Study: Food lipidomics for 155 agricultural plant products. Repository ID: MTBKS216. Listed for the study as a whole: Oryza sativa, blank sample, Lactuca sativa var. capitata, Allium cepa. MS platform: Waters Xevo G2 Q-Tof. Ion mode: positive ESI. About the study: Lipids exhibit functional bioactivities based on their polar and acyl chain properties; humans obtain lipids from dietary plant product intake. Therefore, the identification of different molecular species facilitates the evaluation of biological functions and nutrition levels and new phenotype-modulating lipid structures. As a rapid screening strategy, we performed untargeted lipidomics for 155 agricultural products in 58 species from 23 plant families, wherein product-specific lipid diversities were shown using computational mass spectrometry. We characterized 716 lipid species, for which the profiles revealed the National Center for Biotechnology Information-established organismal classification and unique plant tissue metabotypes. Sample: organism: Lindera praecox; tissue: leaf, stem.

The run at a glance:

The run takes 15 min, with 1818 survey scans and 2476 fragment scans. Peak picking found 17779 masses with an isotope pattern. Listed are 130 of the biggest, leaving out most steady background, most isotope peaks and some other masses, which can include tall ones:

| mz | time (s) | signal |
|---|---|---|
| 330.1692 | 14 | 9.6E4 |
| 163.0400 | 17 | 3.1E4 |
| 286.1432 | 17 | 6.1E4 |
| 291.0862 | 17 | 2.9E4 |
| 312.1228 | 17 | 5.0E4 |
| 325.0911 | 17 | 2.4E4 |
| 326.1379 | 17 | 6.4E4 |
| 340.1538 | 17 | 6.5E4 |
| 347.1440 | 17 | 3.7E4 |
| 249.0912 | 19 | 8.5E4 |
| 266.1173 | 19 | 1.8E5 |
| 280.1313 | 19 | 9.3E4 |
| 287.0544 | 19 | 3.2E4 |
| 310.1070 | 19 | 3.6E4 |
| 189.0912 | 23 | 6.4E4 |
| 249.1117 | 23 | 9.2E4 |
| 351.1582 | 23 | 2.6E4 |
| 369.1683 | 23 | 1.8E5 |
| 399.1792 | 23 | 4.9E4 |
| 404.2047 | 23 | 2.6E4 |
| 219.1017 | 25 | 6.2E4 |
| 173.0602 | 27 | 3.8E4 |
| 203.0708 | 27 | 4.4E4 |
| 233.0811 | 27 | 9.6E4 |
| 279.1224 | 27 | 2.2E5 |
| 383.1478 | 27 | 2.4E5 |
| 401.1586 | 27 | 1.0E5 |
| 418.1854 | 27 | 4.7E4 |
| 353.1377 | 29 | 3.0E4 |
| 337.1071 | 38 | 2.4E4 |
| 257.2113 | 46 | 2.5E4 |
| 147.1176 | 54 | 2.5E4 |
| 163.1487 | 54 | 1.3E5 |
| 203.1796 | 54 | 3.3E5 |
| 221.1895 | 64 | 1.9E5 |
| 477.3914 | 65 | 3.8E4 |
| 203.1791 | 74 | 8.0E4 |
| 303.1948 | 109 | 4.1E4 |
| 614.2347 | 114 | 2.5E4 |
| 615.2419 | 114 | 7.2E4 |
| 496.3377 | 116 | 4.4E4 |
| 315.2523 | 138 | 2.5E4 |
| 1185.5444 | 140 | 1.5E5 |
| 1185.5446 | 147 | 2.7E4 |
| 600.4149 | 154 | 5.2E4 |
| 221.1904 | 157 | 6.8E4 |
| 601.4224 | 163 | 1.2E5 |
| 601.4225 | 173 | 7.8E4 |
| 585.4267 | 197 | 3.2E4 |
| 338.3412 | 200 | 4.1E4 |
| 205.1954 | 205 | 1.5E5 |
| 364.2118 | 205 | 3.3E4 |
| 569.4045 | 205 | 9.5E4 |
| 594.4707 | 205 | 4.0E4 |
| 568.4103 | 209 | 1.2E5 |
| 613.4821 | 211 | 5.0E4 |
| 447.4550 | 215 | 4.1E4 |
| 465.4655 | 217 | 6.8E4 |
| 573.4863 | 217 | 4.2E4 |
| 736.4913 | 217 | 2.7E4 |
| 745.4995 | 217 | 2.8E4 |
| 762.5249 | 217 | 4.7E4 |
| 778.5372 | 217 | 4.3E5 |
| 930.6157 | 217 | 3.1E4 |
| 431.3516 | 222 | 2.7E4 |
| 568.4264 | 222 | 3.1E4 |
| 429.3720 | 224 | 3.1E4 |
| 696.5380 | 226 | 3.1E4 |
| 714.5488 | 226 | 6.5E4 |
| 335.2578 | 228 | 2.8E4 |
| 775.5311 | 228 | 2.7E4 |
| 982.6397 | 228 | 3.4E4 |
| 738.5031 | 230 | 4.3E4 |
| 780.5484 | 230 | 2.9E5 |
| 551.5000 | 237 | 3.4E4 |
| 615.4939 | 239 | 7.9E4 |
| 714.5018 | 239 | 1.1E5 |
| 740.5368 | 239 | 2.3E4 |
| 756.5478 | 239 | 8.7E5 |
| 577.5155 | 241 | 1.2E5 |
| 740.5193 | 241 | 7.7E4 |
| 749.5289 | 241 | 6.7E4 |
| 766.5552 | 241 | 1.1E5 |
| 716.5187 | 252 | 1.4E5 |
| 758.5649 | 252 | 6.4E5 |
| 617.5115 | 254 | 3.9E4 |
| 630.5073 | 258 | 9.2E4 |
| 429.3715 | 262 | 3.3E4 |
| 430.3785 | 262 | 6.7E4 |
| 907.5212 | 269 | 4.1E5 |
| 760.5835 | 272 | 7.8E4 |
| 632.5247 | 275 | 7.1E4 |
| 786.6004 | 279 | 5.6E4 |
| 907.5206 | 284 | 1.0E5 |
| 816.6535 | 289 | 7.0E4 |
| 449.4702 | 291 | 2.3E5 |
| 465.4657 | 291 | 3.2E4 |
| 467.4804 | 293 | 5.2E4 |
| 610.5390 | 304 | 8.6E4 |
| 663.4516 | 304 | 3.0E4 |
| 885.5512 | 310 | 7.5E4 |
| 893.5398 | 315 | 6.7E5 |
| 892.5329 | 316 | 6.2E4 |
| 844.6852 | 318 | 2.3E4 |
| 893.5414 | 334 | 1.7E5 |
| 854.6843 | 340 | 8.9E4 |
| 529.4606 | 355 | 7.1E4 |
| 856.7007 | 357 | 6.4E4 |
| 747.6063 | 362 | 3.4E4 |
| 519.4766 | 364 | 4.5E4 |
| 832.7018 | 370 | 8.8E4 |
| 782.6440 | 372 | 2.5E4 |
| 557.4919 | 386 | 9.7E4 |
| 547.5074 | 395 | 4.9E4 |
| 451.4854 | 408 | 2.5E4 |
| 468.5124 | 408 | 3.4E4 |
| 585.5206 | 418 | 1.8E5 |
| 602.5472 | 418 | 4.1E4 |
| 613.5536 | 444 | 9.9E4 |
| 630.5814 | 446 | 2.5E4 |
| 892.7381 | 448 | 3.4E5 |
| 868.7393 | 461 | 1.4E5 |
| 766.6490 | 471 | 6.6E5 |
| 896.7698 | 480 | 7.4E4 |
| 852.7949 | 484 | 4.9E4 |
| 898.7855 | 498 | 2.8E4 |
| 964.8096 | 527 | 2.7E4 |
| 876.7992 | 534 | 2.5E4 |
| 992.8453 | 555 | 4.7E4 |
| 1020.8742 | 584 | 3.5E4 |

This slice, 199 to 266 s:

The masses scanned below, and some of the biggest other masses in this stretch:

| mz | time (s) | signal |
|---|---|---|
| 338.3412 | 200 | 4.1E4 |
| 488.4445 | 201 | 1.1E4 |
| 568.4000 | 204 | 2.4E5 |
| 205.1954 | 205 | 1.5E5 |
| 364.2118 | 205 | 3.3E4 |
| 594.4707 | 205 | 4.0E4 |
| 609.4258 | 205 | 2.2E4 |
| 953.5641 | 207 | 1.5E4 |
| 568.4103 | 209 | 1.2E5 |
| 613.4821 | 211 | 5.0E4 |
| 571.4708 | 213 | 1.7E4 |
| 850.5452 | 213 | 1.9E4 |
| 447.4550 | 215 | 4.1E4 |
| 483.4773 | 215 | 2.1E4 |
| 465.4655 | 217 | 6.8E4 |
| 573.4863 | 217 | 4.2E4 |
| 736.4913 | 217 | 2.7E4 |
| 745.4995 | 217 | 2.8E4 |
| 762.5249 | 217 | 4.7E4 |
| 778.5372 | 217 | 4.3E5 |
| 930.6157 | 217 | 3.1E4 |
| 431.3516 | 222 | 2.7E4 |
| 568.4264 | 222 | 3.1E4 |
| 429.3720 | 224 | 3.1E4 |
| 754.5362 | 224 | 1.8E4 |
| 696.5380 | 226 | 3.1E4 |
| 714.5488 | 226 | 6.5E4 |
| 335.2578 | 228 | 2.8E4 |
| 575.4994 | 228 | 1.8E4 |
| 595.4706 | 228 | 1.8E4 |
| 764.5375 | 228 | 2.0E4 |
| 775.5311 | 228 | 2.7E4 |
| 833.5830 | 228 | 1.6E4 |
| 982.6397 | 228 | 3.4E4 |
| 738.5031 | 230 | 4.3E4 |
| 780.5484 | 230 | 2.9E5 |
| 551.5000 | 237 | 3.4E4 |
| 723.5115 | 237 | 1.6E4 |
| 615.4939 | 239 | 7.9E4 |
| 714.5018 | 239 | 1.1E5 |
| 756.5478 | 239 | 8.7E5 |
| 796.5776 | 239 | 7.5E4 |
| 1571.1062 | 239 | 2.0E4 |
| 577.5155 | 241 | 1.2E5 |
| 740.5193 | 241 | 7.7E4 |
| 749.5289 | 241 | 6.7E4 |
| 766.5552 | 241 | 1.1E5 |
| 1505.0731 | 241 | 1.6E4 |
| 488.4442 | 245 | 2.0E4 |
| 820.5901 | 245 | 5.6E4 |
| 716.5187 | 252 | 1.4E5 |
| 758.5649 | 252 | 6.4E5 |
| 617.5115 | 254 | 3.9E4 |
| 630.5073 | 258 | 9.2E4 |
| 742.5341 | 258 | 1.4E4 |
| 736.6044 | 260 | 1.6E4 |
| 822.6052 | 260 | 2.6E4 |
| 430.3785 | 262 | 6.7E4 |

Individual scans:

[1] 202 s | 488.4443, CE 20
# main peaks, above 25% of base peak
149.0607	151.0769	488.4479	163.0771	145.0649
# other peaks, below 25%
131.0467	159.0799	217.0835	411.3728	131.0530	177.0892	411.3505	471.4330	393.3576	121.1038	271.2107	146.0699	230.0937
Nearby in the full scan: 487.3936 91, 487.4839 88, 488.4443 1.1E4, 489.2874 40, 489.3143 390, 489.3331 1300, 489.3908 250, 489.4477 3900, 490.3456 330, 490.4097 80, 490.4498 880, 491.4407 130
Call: Ion formula probably C32H58NO2+. Some main peaks are unassigned, so the spectrum may be mixed.

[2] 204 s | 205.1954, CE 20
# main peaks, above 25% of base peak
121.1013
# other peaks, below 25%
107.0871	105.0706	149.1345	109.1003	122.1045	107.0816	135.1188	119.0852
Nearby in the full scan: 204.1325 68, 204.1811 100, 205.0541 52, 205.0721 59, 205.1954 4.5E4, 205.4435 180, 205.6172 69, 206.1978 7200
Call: The ion is C15H25+. This scan alone may not settle the call. (p = 0.95).
Annotated peaks: 105.0706 C8H9+; 109.1003 C8H13+ loss of C7H12; 119.0852 C9H11+ loss of C6H14

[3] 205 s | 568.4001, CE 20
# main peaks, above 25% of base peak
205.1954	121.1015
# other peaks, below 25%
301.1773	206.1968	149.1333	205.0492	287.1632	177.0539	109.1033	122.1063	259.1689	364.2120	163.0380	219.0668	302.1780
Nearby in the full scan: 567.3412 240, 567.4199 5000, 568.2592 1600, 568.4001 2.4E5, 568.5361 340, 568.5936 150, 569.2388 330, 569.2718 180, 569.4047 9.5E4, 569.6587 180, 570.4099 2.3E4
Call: Small ions: 149.1333 C11H17+.

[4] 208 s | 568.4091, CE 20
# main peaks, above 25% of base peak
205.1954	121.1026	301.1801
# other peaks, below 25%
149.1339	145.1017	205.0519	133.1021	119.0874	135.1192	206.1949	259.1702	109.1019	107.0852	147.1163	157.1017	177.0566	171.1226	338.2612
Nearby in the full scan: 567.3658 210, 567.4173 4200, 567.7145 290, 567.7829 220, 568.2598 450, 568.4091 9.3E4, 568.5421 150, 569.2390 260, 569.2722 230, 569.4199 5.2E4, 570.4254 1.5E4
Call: Small ions: 157.1017 C12H13+, 147.1163 C11H15+, 145.1017 C11H13+, 133.1021 C10H13+, 109.1019 C8H13+, 107.0852 C8H11+.

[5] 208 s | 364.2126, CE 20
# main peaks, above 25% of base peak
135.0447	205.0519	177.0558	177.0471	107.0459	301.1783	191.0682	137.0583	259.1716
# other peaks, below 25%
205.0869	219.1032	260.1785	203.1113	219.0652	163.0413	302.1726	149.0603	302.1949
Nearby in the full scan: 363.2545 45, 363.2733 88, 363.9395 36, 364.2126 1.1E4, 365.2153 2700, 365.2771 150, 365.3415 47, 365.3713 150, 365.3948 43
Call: Ion formula probably C20H30NO5+. This scan alone may not settle the call.

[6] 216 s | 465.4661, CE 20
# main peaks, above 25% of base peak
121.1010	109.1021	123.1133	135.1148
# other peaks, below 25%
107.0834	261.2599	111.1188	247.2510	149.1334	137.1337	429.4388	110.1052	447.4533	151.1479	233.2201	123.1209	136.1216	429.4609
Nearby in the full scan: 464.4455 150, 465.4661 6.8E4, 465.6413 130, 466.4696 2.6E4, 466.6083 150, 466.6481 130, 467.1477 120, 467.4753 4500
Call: Ion formula probably C31H61O2+.

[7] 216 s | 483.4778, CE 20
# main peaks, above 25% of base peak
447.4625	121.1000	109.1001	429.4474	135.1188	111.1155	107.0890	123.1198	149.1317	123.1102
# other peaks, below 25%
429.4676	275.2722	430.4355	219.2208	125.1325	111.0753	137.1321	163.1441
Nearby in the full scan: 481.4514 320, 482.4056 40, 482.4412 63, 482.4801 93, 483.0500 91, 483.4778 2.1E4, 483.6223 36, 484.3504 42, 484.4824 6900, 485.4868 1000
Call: Ion formula probably C31H63O3+.

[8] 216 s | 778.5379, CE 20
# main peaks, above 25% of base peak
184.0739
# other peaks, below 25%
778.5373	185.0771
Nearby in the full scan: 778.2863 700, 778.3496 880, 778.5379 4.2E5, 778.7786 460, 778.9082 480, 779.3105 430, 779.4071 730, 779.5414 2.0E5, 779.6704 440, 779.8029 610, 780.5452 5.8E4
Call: Likely formula C44H76NO8P ([M+H]+, ion C44H77NO8P+). (p = 0.96). Likely class: Glycerophospholipids.
Annotated peaks: 184.0739 C5H15NO4P+; 778.5373 C44H77NO8P+ (precursor)

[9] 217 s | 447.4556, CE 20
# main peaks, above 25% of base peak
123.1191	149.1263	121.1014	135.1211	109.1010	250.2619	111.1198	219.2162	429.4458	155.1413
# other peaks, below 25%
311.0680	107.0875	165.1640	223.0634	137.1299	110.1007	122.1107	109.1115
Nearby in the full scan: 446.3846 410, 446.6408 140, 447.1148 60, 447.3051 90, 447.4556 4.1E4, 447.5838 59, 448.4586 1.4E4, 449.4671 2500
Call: Comes out with scan 6, which has this ion among its fragments, so it may be a piece formed before the scan. Going by this scan only: Ion formula probably C31H59O+. Another ion of the same compound would help confirm this. Some main peaks are unassigned, so the spectrum may be mixed.

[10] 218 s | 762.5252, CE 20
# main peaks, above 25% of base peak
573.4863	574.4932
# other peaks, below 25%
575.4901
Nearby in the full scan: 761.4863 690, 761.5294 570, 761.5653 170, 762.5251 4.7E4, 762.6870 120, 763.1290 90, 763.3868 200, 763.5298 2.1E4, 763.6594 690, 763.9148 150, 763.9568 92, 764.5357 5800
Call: The ion is C40H77NO10P+. (p = 0.98).
Annotated peaks: 573.4863 C37H65O4+; 574.4932 C33H69NO4P+

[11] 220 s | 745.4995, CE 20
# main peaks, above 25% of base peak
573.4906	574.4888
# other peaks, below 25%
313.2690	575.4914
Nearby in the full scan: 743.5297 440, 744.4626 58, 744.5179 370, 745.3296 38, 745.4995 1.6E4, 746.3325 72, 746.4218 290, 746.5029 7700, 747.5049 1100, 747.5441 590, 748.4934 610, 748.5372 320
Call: Likely formula C40H73O10P ([M+H]+, ion C40H74O10P+). (p = 0.97).
Annotated peaks: 573.4906 C37H65O4+

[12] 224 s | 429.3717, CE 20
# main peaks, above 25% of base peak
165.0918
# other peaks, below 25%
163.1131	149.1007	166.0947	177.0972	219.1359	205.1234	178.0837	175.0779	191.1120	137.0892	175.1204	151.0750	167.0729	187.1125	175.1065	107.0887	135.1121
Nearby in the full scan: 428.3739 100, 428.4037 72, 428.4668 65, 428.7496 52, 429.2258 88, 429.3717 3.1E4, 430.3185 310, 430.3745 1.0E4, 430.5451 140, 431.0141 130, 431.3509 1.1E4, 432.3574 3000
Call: The ion is C29H49O2+. (p = 0.96).
Annotated peaks: 151.0750 C9H11O2+; 165.0918 C10H13O2+; 187.1125 C13H15O+; 205.1234 C13H17O2+

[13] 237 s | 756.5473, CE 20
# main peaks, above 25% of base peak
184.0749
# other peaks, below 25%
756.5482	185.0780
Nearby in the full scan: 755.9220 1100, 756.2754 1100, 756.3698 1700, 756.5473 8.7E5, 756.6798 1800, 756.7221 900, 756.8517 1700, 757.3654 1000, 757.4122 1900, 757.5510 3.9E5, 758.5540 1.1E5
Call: Likely formula C42H78NO8P ([M+H]+, ion C42H79NO8P+). (p = 0.98).
Annotated peaks: 184.0749 C12H10NO+; 756.5482 C42H79NO8P+ (precursor)

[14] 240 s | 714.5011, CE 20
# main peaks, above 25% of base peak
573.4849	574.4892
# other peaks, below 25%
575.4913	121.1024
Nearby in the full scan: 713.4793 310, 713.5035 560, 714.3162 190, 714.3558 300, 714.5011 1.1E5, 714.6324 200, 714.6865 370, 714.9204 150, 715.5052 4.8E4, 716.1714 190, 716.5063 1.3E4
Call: The ion is C39H73NO8P+. (p = 1.00).
Annotated peaks: 573.4849 C37H65O4+

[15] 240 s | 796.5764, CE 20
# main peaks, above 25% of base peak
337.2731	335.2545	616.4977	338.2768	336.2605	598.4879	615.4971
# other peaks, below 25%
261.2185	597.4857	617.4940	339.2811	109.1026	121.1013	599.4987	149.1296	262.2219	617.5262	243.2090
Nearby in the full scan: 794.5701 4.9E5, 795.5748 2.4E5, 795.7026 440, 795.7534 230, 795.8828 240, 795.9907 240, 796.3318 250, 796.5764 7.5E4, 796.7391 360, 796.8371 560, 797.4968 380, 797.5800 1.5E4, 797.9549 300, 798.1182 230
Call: Unassigned.

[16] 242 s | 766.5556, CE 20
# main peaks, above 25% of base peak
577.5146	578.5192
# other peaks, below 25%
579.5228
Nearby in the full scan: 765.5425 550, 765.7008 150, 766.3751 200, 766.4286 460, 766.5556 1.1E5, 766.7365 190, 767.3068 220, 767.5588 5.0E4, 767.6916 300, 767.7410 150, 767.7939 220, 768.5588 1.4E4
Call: [M+NH4]+ of PG 34:1, C40H77O10P (rule-based lipid annotation).

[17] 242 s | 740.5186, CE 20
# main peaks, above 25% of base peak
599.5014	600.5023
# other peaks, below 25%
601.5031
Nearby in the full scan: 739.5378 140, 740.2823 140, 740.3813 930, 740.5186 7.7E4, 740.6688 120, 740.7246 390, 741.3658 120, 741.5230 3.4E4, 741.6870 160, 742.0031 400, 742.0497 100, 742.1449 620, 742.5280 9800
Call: Lipid: PE 36:4 (C41H74NO8P, [M+H]+).
Annotated peaks: 599.5014 C39H67O4+

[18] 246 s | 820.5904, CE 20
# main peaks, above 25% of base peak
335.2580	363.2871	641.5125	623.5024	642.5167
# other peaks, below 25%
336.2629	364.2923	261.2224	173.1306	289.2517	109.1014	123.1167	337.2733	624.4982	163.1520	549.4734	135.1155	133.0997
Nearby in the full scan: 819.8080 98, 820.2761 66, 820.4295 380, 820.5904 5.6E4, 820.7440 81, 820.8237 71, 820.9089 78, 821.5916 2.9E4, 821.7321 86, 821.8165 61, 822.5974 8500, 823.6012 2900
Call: Lipid: MGDG 18:3_20:3 (C47H78O10, [M+NH4]+).
Annotated peaks: 109.1014 C8H13+; 123.1167 C9H15+; 261.2224 C18H29O+; 289.2517 C20H33O+; 335.2580 C21H35O3+; 337.2733 C21H37O3+; 363.2871 C23H39O3+; 549.4734 C31H65O7+; 623.5024 C41H67O4+; 624.4982 C40H66NO4+; 641.5125 C41H69O5+

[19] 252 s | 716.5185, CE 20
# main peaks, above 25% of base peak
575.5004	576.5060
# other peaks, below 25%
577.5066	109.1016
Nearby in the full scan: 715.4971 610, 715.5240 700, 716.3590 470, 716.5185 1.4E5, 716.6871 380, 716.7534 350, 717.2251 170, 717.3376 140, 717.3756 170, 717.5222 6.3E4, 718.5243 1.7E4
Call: phosphatidylethanolamine; PE 34:2; C39H74NO8P; [M+H]+.
Annotated peaks: 109.1016 C8H13+; 575.5004 C37H67O4+

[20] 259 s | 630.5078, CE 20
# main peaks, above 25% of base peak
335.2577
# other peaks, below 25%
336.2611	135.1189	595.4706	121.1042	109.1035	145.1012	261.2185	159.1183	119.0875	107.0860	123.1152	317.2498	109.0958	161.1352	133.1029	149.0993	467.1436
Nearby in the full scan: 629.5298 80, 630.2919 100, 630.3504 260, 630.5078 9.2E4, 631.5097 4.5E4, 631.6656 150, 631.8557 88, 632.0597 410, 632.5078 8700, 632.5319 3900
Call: [M+NH4]+ of DG 18:3_18:3, C39H64O5 (rule-based lipid annotation).
Annotated peaks: 107.0860 C8H11+; 145.1012 C11H13+; 335.2577 C21H35O3+; 595.4706 C39H63O4+ loss of H2O + NH3

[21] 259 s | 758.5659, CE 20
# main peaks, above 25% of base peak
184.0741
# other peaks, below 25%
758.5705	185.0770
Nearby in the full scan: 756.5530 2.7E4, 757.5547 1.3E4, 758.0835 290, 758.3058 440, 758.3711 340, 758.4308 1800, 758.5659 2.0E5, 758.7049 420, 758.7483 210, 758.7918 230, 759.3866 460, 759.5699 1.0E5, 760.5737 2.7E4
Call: Likely formula C42H80NO8P ([M+H]+, ion C42H81NO8P+). (p = 0.94). Likely class: Glycerophospholipids.
Annotated peaks: 184.0741 C5H15NO4P+; 758.5705 C42H81NO8P+ (precursor)

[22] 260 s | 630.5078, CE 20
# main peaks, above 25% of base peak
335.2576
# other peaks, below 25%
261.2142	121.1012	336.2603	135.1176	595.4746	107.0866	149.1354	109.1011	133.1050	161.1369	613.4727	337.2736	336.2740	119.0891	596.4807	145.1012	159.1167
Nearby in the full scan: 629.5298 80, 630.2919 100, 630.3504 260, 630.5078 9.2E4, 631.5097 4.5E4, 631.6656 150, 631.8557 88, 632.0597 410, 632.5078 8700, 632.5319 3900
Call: diacylglycerol; DG 18:3_18:3; C39H64O5; [M+NH4]+. Chain lengths come from the fragments; sn-positions and double-bond positions are open.
Annotated peaks: 107.0866 C8H11+; 109.1011 C8H13+; 135.1176 C10H15+; 145.1012 C11H13+; 159.1167 C12H15+; 335.2576 C21H35O3+; 336.2740 C17H38NO5+; 337.2736 C21H37O3+; 595.4746 C39H63O4+ loss of H2O + NH3

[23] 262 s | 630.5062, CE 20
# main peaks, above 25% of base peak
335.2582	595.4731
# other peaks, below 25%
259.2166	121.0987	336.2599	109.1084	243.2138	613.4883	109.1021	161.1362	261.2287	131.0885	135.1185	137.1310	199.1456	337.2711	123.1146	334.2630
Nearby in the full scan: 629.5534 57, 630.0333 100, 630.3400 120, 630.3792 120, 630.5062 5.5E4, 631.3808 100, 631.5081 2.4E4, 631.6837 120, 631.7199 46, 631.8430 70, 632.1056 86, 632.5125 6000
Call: Fragments are those of a diacylglycerol. Mass fits DG 18:3_18:3, C39H64O5, as [M+NH4]+.
Annotated peaks: 109.1021 C8H13+; 335.2582 C21H35O3+; 595.4731 C39H63O4+ loss of H2O + NH3

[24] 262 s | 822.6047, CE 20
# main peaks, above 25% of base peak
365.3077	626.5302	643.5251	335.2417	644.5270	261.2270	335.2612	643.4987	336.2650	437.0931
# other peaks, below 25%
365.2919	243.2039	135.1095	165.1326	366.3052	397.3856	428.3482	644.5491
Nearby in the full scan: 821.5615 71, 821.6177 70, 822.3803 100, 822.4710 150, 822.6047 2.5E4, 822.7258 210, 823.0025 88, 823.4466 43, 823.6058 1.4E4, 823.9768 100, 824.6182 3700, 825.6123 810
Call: The ion is best explained as C47H84NO10+.
Annotated peaks: 335.2417 C17H35O6+; 335.2612 C24H33N+•; 336.2650 C21H36O3+•; 365.3077 C26H39N+•; 397.3856 C29H49+; 626.5302 C44H68NO+; 644.5270 C40H70NO5+; 644.5491 C37H74NO7+

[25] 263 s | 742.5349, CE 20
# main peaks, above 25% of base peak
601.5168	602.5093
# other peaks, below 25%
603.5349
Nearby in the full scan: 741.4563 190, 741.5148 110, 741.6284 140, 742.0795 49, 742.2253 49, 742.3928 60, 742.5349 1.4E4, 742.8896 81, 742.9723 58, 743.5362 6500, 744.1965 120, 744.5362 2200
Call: Lipid: PE 36:3 (C41H76NO8P, [M+H]+). Sum composition; the individual chains are not resolved.
Annotated peaks: 601.5168 C39H69O4+; 603.5349 C39H71O4+

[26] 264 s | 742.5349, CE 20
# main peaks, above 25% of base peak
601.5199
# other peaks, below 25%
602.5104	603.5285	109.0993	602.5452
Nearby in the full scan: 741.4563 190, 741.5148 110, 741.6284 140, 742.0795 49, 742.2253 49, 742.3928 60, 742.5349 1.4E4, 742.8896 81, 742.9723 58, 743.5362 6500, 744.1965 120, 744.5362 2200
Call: Fragments are those of a phosphatidylethanolamine. Mass fits PE 36:3, C41H76NO8P, as [M+H]+.
Annotated peaks: 601.5199 C39H69O4+

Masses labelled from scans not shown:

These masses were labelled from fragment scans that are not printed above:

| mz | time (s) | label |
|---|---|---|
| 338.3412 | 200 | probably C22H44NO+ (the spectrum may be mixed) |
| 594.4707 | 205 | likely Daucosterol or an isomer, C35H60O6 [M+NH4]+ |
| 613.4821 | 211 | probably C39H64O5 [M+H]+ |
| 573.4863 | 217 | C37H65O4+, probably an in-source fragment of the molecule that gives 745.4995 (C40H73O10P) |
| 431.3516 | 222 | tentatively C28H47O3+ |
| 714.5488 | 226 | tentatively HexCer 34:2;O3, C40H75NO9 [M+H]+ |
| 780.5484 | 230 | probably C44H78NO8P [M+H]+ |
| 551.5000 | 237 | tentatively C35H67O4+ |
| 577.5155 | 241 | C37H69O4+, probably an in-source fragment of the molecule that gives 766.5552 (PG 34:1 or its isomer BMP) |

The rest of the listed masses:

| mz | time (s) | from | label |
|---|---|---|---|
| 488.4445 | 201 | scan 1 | tentatively C32H58NO2+ (the spectrum may be mixed) |
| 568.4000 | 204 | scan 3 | not assigned |
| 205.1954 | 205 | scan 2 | probably C15H25+ |
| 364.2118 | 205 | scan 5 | tentatively C20H30NO5+ |
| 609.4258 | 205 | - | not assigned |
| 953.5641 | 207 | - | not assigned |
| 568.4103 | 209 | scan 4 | not assigned |
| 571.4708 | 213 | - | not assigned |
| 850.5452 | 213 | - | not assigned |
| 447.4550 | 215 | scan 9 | tentatively C31H59O+ (the spectrum may be mixed) |
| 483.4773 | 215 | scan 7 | tentatively C31H63O3+ |
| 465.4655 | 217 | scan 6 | tentatively C31H61O2+ |
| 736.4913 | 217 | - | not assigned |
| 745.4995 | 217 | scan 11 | probably C40H73O10P [M+H]+ |
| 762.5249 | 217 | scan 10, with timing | probably [M+NH4]+ of the molecule that gives 745.4995 (C40H73O10P) |
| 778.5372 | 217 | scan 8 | probably C44H76NO8P [M+H]+ |
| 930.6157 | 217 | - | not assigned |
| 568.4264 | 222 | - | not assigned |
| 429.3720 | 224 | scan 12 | C29H49O2+ |
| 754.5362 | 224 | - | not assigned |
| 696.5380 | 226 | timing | probably [M+H-H2O]+ of the molecule that gives 714.5488 (tentatively HexCer 34:2;O3) |
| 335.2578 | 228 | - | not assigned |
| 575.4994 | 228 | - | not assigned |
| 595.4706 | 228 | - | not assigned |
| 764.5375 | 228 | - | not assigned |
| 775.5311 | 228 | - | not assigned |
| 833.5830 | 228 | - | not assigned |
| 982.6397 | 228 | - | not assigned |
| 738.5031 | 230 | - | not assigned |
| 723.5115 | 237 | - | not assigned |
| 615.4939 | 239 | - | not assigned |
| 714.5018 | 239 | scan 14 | C39H73NO8P+ |
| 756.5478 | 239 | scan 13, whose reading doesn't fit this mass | not assigned |
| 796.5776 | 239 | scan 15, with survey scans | probably an isotope peak of 794.5711 |
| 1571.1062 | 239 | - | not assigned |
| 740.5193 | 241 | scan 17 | PE 36:4, C41H74NO8P [M+H]+ |
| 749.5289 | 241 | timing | probably [M+H]+ of the molecule that gives 766.5552 (PG 34:1 or its isomer BMP) |
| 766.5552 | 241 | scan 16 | PG 34:1 or its isomer BMP, C40H77O10P [M+NH4]+ |
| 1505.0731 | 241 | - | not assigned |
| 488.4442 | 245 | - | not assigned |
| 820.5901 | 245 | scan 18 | MGDG 18:3_20:3, C47H78O10 [M+NH4]+ |
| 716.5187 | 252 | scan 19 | PE 34:2, C39H74NO8P [M+H]+ |
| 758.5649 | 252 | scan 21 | probably C42H80NO8P [M+H]+ |
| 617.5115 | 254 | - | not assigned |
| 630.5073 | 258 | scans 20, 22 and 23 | DG 18:3_18:3, C39H64O5 [M+NH4]+ |
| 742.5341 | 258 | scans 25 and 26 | PE 36:3, C41H76NO8P [M+H]+ |
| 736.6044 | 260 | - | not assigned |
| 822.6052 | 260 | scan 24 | C47H84NO10+ |
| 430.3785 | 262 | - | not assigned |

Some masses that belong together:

- At 217 s, 3 masses probably come from one molecule, C40H73O10P: 745.4995 [M+H]+, 762.5249 [M+NH4]+ and 573.4863 fragment.
- At 226 s, 2 masses probably come from one molecule, tentatively HexCer 34:2;O3 (C40H75NO9): 714.5488 [M+H]+ and 696.5380 [M+H-H2O]+.
- At 241 s, 3 masses probably come from one molecule, PG 34:1 or its isomer BMP (C40H77O10P): 766.5552 [M+NH4]+, 749.5289 [M+H]+ and 577.5155 fragment.